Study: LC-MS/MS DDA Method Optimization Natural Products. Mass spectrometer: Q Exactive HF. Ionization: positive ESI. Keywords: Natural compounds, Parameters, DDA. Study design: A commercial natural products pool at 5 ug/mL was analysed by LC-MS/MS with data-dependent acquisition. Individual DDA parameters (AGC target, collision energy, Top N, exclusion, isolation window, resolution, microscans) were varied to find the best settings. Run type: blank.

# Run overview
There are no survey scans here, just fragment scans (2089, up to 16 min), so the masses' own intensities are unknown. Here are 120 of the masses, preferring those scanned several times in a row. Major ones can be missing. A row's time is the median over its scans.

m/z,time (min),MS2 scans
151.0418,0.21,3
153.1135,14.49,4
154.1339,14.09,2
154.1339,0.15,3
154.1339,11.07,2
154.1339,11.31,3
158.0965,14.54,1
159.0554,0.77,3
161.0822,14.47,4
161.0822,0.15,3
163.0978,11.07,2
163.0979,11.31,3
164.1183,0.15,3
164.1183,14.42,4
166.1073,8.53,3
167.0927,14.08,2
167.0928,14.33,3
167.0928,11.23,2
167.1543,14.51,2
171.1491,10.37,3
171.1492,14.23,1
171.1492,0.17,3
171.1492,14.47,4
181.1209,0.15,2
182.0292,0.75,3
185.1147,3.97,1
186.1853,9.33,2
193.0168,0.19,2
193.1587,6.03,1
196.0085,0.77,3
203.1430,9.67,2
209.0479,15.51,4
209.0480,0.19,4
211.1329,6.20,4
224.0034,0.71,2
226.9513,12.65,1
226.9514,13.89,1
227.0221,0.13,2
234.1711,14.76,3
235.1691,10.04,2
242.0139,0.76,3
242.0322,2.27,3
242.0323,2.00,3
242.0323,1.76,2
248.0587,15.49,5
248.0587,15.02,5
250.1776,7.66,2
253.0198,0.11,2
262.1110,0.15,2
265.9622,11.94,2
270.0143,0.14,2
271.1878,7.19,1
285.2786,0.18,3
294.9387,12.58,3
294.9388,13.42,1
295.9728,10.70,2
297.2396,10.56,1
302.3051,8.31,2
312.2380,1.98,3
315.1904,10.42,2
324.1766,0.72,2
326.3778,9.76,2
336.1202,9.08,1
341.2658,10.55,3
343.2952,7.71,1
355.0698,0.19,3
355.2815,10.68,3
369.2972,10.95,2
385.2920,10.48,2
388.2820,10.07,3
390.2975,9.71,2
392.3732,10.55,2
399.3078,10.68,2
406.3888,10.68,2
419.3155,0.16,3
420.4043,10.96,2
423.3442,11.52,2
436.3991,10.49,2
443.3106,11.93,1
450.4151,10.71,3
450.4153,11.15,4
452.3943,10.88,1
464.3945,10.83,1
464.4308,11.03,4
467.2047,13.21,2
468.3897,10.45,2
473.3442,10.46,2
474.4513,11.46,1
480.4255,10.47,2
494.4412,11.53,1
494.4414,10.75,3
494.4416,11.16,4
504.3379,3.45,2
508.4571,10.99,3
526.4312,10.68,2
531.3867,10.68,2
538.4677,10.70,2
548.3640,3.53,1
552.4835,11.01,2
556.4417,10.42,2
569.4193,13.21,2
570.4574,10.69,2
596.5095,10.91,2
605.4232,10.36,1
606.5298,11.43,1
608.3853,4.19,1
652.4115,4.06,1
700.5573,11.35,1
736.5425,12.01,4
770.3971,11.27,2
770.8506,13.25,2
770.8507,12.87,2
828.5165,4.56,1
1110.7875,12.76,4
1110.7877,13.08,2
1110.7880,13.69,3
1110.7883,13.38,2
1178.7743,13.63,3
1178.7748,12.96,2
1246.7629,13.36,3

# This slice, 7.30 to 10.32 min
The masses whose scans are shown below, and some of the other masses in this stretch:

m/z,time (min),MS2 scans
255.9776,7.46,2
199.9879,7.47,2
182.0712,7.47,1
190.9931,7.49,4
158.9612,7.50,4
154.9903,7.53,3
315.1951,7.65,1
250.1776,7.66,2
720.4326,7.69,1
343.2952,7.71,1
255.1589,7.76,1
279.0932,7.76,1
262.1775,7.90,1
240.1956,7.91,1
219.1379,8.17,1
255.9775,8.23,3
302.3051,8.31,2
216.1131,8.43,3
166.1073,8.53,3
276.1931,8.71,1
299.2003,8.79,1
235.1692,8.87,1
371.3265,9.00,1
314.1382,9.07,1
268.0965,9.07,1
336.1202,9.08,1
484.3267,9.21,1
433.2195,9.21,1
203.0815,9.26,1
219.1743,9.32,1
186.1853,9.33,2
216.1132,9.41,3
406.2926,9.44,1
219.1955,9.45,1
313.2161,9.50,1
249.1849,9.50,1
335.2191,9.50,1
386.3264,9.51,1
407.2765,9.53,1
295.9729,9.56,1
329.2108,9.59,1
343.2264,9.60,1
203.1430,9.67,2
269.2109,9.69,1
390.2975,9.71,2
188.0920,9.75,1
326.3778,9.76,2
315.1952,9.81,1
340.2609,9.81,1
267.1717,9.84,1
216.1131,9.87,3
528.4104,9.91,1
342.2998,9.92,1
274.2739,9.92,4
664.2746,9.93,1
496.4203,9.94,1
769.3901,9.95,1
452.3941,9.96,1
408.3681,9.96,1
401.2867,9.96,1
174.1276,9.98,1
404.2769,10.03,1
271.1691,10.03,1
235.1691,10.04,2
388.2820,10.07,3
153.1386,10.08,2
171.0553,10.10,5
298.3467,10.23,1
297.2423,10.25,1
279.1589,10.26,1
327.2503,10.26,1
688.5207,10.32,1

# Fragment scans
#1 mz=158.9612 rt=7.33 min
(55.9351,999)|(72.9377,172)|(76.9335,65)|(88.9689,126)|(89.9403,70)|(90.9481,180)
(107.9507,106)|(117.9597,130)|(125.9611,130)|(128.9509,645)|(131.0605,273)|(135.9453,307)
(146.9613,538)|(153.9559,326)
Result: Reads as inorganic or metal-containing ion.

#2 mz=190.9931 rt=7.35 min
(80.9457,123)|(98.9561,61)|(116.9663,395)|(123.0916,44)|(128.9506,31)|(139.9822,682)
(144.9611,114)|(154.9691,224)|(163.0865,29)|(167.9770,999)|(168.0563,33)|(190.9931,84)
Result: Reads as inorganic or metal-containing ion.

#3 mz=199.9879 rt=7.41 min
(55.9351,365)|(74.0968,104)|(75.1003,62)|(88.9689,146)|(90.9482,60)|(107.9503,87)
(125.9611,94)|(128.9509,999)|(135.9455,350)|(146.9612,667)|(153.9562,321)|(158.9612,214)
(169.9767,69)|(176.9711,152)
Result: Reads as inorganic or metal-containing ion.

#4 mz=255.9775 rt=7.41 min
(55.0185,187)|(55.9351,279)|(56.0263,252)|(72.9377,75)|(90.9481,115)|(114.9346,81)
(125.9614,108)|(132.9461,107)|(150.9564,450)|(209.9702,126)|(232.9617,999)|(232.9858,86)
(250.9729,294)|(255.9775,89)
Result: Reads as inorganic or metal-containing ion.

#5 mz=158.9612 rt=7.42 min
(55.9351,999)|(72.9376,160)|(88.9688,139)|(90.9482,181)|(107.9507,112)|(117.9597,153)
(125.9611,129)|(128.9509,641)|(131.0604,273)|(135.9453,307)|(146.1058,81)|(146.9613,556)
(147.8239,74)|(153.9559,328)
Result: Reads as inorganic or metal-containing ion.

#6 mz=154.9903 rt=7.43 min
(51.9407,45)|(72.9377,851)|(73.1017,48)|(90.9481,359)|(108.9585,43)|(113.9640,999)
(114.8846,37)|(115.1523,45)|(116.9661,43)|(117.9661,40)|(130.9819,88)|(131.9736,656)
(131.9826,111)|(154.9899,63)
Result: Reads as inorganic or metal-containing ion.

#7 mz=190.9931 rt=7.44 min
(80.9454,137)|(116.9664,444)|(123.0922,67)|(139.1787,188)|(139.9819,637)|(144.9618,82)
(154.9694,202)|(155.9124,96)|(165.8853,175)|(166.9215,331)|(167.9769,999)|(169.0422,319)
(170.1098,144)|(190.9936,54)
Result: Reads as inorganic or metal-containing ion.

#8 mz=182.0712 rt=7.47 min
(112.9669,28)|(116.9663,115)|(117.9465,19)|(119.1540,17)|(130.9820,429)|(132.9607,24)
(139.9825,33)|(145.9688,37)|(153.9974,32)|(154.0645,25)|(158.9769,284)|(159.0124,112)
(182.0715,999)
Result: Reads as inorganic or metal-containing ion.

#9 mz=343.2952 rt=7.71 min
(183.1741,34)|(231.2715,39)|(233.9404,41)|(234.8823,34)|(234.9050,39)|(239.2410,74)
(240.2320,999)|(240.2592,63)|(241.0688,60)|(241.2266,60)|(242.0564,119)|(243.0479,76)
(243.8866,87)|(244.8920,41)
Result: Ion formula C19H39N2O3+; adduct and structure open. Class: Carboxylic acids and derivatives.
Peak assignments:
240.2320 = C15H30NO+

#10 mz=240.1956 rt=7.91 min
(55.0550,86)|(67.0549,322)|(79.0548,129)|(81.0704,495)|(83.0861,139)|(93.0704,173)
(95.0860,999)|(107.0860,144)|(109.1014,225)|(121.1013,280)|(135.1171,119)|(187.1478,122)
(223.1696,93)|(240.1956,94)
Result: Ion formula C14H26NO2+; adduct and structure open.
Peak assignments:
55.0550 = C4H7+
67.0549 = C5H7+
79.0548 = C6H7+
81.0704 = C6H9+
83.0861 = C6H11+
93.0704 = C7H9+
95.0860 = C7H11+
107.0860 = C8H11+
109.1014 = C8H13+
121.1013 = C9H13+
135.1171 = C10H15+
187.1478 = C14H19+ (2 H2O + NH3 lost)
223.1696 = C14H23O2+ (NH3 lost)
240.1956 = C14H26NO2+ (precursor)

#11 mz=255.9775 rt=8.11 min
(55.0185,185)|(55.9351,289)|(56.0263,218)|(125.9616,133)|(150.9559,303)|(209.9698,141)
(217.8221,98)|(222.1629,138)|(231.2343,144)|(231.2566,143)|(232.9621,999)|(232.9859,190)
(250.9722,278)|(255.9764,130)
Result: Reads as inorganic or metal-containing ion.

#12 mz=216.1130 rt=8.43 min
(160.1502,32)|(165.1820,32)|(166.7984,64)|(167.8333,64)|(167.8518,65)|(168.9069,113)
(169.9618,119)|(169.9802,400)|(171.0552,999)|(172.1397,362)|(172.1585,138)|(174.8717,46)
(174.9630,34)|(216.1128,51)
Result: C12H14N3O+; most likely C12H13N3O as [M+H]+. No structure assigned. Some main peaks are unassigned, so the spectrum may be mixed.

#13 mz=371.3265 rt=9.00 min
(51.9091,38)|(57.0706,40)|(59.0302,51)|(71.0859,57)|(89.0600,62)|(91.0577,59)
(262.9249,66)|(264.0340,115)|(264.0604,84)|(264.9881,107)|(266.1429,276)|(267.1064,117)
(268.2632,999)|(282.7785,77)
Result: Ion formula C21H43N2O3+; adduct and structure open.
Peak assignments:
57.0706 = C4H9+
71.0859 = C5H11+
268.2632 = C17H34NO+

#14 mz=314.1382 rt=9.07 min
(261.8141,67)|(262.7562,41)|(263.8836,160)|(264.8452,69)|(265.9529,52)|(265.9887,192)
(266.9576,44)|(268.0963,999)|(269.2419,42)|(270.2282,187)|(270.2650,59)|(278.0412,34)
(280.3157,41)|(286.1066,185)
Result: Tentatively Coumarin 314, CCOC(=O)c1cc2cc3c4c(c2oc1=O)CCCN4CCC3 (C18H19NO4, [M+H]+).
Chance of each structure for C18H19NO4 [M+H]+:
Coumarin 314, CCOC(=O)c1cc2cc3c4c(c2oc1=O)CCCN4CCC3: 61%
other: 39%
Peak assignments:
268.0963 = C16H14NO3+ (C2H6O lost)

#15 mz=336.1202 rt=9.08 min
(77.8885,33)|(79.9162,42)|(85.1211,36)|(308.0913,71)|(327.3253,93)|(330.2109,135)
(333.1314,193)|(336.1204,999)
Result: Appears at about the same time as scan 14, and the two masses fit one molecule, C18H19NO4, as [M+H]+ there and [M+Na]+ here. That would make the ion C18H19NNaO4+.

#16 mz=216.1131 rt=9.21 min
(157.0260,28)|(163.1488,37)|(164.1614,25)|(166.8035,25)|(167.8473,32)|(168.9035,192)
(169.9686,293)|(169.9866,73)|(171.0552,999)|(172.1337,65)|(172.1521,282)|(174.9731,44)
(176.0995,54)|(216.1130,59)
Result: C12H14N3O+; most likely C12H13N3O as [M+H]+. No structure assigned.
Peak assignments:
171.0552 = C10H7N2O+ (C2H7N lost)
216.1130 = C12H14N3O+ (precursor)

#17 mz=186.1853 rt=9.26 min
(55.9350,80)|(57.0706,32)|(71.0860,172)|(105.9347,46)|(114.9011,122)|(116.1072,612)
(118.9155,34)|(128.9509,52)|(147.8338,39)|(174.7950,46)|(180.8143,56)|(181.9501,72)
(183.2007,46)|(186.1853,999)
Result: C11H24NO+; most likely C11H23NO as [M+H]+. No structure assigned.
Peak assignments:
57.0706 = C4H9+
71.0860 = C5H11+
116.1072 = C6H14NO+ (C5H10 lost)
186.1853 = C11H24NO+ (precursor)

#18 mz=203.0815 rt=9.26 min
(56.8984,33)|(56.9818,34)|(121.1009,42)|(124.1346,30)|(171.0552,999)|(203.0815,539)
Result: C11H11N2O2+; most likely C11H10N2O2 as [M+H]+. No structure assigned.
Peak assignments:
171.0552 = C10H7N2O+ (CH4O lost)
203.0815 = C11H11N2O2+ (precursor)

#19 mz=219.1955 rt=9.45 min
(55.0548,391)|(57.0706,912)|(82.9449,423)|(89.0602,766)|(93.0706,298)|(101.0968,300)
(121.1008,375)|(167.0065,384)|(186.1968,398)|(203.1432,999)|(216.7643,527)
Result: C12H27O3+; most likely C12H26O3 as [M+H]+. No structure assigned. Class: Organooxygen compounds.
Chance of each structure for C12H26O3 [M+H]+:
1-[2-(2-butoxyethoxy)ethoxy]butane, CCCCOCCOCCOCCCC: 36%
other: 64%
Peak assignments:
55.0548 = C4H7+
57.0706 = C4H9+
93.0706 = C7H9+
101.0968 = C6H13O+
121.1008 = C9H13+

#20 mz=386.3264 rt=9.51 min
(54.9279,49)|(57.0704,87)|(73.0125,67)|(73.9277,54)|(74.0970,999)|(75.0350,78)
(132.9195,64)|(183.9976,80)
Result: Ion formula C22H44NO4+; adduct and structure open.
Peak assignments:
57.0704 = C4H9+
74.0970 = C4H12N+

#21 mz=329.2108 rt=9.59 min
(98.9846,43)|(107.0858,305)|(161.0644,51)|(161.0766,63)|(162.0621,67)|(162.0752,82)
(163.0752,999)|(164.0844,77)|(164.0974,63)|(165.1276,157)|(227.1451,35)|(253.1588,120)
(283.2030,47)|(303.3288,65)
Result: Tentative composition C21H29O3+. This scan alone may not settle the call.
Peak assignments:
107.0858 = C8H11+
163.0752 = C10H11O2+
165.1276 = C11H17O+
253.1588 = C18H21O+ (C3H8O2 lost)

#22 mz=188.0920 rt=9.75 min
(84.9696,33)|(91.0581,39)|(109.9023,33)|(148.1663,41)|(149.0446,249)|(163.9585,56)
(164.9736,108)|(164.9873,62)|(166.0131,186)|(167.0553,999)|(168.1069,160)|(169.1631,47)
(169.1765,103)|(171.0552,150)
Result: Reads as siloxane background ion.

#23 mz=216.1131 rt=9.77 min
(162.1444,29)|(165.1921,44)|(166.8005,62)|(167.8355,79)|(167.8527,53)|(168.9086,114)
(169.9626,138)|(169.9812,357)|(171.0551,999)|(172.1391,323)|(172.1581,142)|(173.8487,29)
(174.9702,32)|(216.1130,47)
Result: C12H14N3O+; most likely C12H13N3O as [M+H]+. No structure assigned. Some main peaks are unassigned, so the spectrum may be mixed.

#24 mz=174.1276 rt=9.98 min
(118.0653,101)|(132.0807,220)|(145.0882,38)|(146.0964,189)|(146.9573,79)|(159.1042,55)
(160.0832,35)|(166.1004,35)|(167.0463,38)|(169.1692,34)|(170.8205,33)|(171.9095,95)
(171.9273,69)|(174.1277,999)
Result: C12H16N+; most likely C12H15N as [M+H]+. No structure assigned.
Chance of each structure for C12H15N [M+H]+:
2,2,4-Trimethyl-1,2-dihydroquinoline, CC1=CC(C)(C)Nc2ccccc21: 21%
Julolidine, c1cc2c3c(c1)CCCN3CCC2: 10%
other: 69%
Peak assignments:
118.0653 = C8H8N+ (C4H8 lost)
132.0807 = C9H10N+ (C3H6 lost)
145.0882 = C10H11N+•
146.0964 = C10H12N+ (C2H4 lost)
159.1042 = C11H13N+•
174.1277 = C12H16N+ (precursor)

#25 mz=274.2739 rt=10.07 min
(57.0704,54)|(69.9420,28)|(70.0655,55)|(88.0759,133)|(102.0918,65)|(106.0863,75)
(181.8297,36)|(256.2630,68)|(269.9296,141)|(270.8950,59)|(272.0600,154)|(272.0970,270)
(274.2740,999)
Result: Ion formula C16H36NO2+; adduct and structure open.

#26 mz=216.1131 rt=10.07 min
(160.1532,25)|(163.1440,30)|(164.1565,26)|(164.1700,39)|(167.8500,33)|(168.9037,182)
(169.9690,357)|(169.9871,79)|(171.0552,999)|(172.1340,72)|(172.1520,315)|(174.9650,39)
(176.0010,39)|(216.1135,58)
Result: C12H14N3O+; most likely C12H13N3O as [M+H]+. No structure assigned.
Peak assignments:
171.0552 = C10H7N2O+ (C2H7N lost)
216.1135 = C12H14N3O+ (precursor)

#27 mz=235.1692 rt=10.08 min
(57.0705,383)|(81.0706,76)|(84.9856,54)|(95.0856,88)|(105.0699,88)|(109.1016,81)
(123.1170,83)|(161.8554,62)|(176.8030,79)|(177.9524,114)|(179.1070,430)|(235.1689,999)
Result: Tentatively 3,5-Ditert-butyl-4-hydroxybenzaldehyde, CC(C)(C)c1cc(C=O)cc(C(C)(C)C)c1O (C15H22O2, [M+H]+).
Chance of each structure for C15H22O2 [M+H]+:
3,5-Ditert-butyl-4-hydroxybenzaldehyde, CC(C)(C)c1cc(C=O)cc(C(C)(C)C)c1O: 54%
3,5-Di-tert-butylsalicylaldehyde, CC(C)(C)c1cc(C=O)c(O)c(C(C)(C)C)c1: 6%
other: 40%
Peak assignments:
57.0705 = C4H9+
81.0706 = C6H9+
95.0856 = C7H11+
105.0699 = C8H9+
109.1016 = C8H13+
123.1170 = C9H15+
179.1070 = C11H15O2+ (C4H8 lost)
235.1689 = C15H23O2+ (precursor)

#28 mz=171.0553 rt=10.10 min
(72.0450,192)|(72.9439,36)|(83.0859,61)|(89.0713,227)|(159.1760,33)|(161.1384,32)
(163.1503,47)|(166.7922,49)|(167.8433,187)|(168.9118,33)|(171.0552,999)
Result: Tentative composition C10H7N2O+. May be an in-source fragment.

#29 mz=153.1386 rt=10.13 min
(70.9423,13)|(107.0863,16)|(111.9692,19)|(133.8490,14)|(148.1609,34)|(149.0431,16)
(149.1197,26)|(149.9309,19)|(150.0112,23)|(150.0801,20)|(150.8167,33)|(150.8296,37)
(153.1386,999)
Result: Tentative composition C9H17N2+.

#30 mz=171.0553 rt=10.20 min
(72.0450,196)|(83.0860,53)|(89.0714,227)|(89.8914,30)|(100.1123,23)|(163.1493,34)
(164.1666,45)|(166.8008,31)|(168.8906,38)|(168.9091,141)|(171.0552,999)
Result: No confident match or formula.

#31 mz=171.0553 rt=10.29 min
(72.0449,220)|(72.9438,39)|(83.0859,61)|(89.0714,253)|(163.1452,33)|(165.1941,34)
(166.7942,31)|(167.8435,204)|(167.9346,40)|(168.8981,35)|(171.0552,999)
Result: Unknown.

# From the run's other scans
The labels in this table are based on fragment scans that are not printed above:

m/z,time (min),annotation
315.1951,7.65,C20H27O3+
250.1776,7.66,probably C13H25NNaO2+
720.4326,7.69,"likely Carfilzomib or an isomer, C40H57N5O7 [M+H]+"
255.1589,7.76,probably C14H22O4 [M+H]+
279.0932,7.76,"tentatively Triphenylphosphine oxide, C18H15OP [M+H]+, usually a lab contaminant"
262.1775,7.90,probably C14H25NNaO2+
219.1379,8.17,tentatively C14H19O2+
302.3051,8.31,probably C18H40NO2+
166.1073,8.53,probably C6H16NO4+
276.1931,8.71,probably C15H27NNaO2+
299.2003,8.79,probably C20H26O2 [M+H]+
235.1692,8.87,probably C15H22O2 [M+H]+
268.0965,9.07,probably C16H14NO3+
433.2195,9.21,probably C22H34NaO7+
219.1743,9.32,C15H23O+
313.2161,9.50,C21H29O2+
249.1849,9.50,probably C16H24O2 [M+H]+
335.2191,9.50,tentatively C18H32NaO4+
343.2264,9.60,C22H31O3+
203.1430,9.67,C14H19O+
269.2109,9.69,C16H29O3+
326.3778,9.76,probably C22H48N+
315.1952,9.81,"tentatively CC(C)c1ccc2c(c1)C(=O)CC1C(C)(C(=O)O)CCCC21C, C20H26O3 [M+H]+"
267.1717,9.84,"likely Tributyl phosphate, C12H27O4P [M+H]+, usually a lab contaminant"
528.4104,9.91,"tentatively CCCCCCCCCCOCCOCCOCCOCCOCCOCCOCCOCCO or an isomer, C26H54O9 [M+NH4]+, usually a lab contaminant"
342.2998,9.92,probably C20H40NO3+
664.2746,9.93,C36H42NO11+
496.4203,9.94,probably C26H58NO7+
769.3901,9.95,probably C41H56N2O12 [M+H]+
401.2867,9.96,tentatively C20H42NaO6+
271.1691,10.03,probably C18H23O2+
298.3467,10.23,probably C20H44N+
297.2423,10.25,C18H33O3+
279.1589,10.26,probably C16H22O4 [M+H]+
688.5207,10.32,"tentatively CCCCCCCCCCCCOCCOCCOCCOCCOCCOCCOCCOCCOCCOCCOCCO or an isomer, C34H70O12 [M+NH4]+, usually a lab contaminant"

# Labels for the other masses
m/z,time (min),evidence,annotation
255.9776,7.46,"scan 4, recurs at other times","probably an inorganic or metal-containing ion (perhaps background, or a peak's tail)"
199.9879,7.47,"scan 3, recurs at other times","probably an inorganic or metal-containing ion (perhaps background, or a peak's tail)"
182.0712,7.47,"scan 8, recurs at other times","probably an inorganic or metal-containing ion (perhaps background, or a peak's tail)"
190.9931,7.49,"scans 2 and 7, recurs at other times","probably an inorganic or metal-containing ion (perhaps background, or a peak's tail)"
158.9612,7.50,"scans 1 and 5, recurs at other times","probably an inorganic or metal-containing ion (perhaps background, or a peak's tail)"
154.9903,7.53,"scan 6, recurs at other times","probably an inorganic or metal-containing ion (perhaps background, or a peak's tail)"
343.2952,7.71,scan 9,C19H39N2O3+
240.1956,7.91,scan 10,C14H26NO2+
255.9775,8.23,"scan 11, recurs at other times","probably an inorganic or metal-containing ion (perhaps background, or a peak's tail)"
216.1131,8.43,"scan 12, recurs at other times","probably C12H13N3O [M+H]+ (the spectrum may be mixed) (perhaps background, or a peak's tail)"
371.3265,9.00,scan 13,C21H43N2O3+
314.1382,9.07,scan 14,"tentatively Coumarin 314, C18H19NO4 [M+H]+, usually a lab contaminant"
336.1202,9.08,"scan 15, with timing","probably [M+Na]+ of the molecule that gives 314.1382 (tentatively Coumarin 314), usually a lab contaminant"
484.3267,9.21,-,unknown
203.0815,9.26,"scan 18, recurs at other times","probably C11H10N2O2 [M+H]+ (perhaps background, or a peak's tail)"
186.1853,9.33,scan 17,probably C11H23NO [M+H]+
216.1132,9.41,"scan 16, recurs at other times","probably C12H13N3O [M+H]+ (perhaps background, or a peak's tail)"
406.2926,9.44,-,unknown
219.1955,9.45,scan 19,probably C12H26O3 [M+H]+
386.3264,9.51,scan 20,C22H44NO4+
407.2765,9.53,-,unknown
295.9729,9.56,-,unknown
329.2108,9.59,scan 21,tentatively C21H29O3+
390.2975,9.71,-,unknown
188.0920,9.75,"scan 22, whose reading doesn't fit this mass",unknown
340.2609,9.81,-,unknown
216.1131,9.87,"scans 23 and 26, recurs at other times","probably C12H13N3O [M+H]+ (the spectrum may be mixed) (perhaps background, or a peak's tail)"
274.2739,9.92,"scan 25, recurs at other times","probably C16H36NO2+ (perhaps background, or a peak's tail)"
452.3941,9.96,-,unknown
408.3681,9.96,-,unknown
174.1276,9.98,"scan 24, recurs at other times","probably C12H15N [M+H]+ (perhaps background, or a peak's tail)"
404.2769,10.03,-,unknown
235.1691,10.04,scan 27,"tentatively 3,5-Ditert-butyl-4-hydroxybenzaldehyde, C15H22O2 [M+H]+, usually a lab contaminant"
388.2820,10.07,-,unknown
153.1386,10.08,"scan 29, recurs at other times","tentatively C9H17N2+ (perhaps background, or a peak's tail)"
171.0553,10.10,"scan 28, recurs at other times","tentatively C10H7N2O+ (perhaps background, or a peak's tail)"
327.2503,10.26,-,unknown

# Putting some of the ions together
- At 9.07 min, 2 masses probably come from one molecule, tentatively Coumarin 314 (C18H19NO4), usually a lab contaminant: 314.1382 [M+H]+ and 336.1202 [M+Na]+.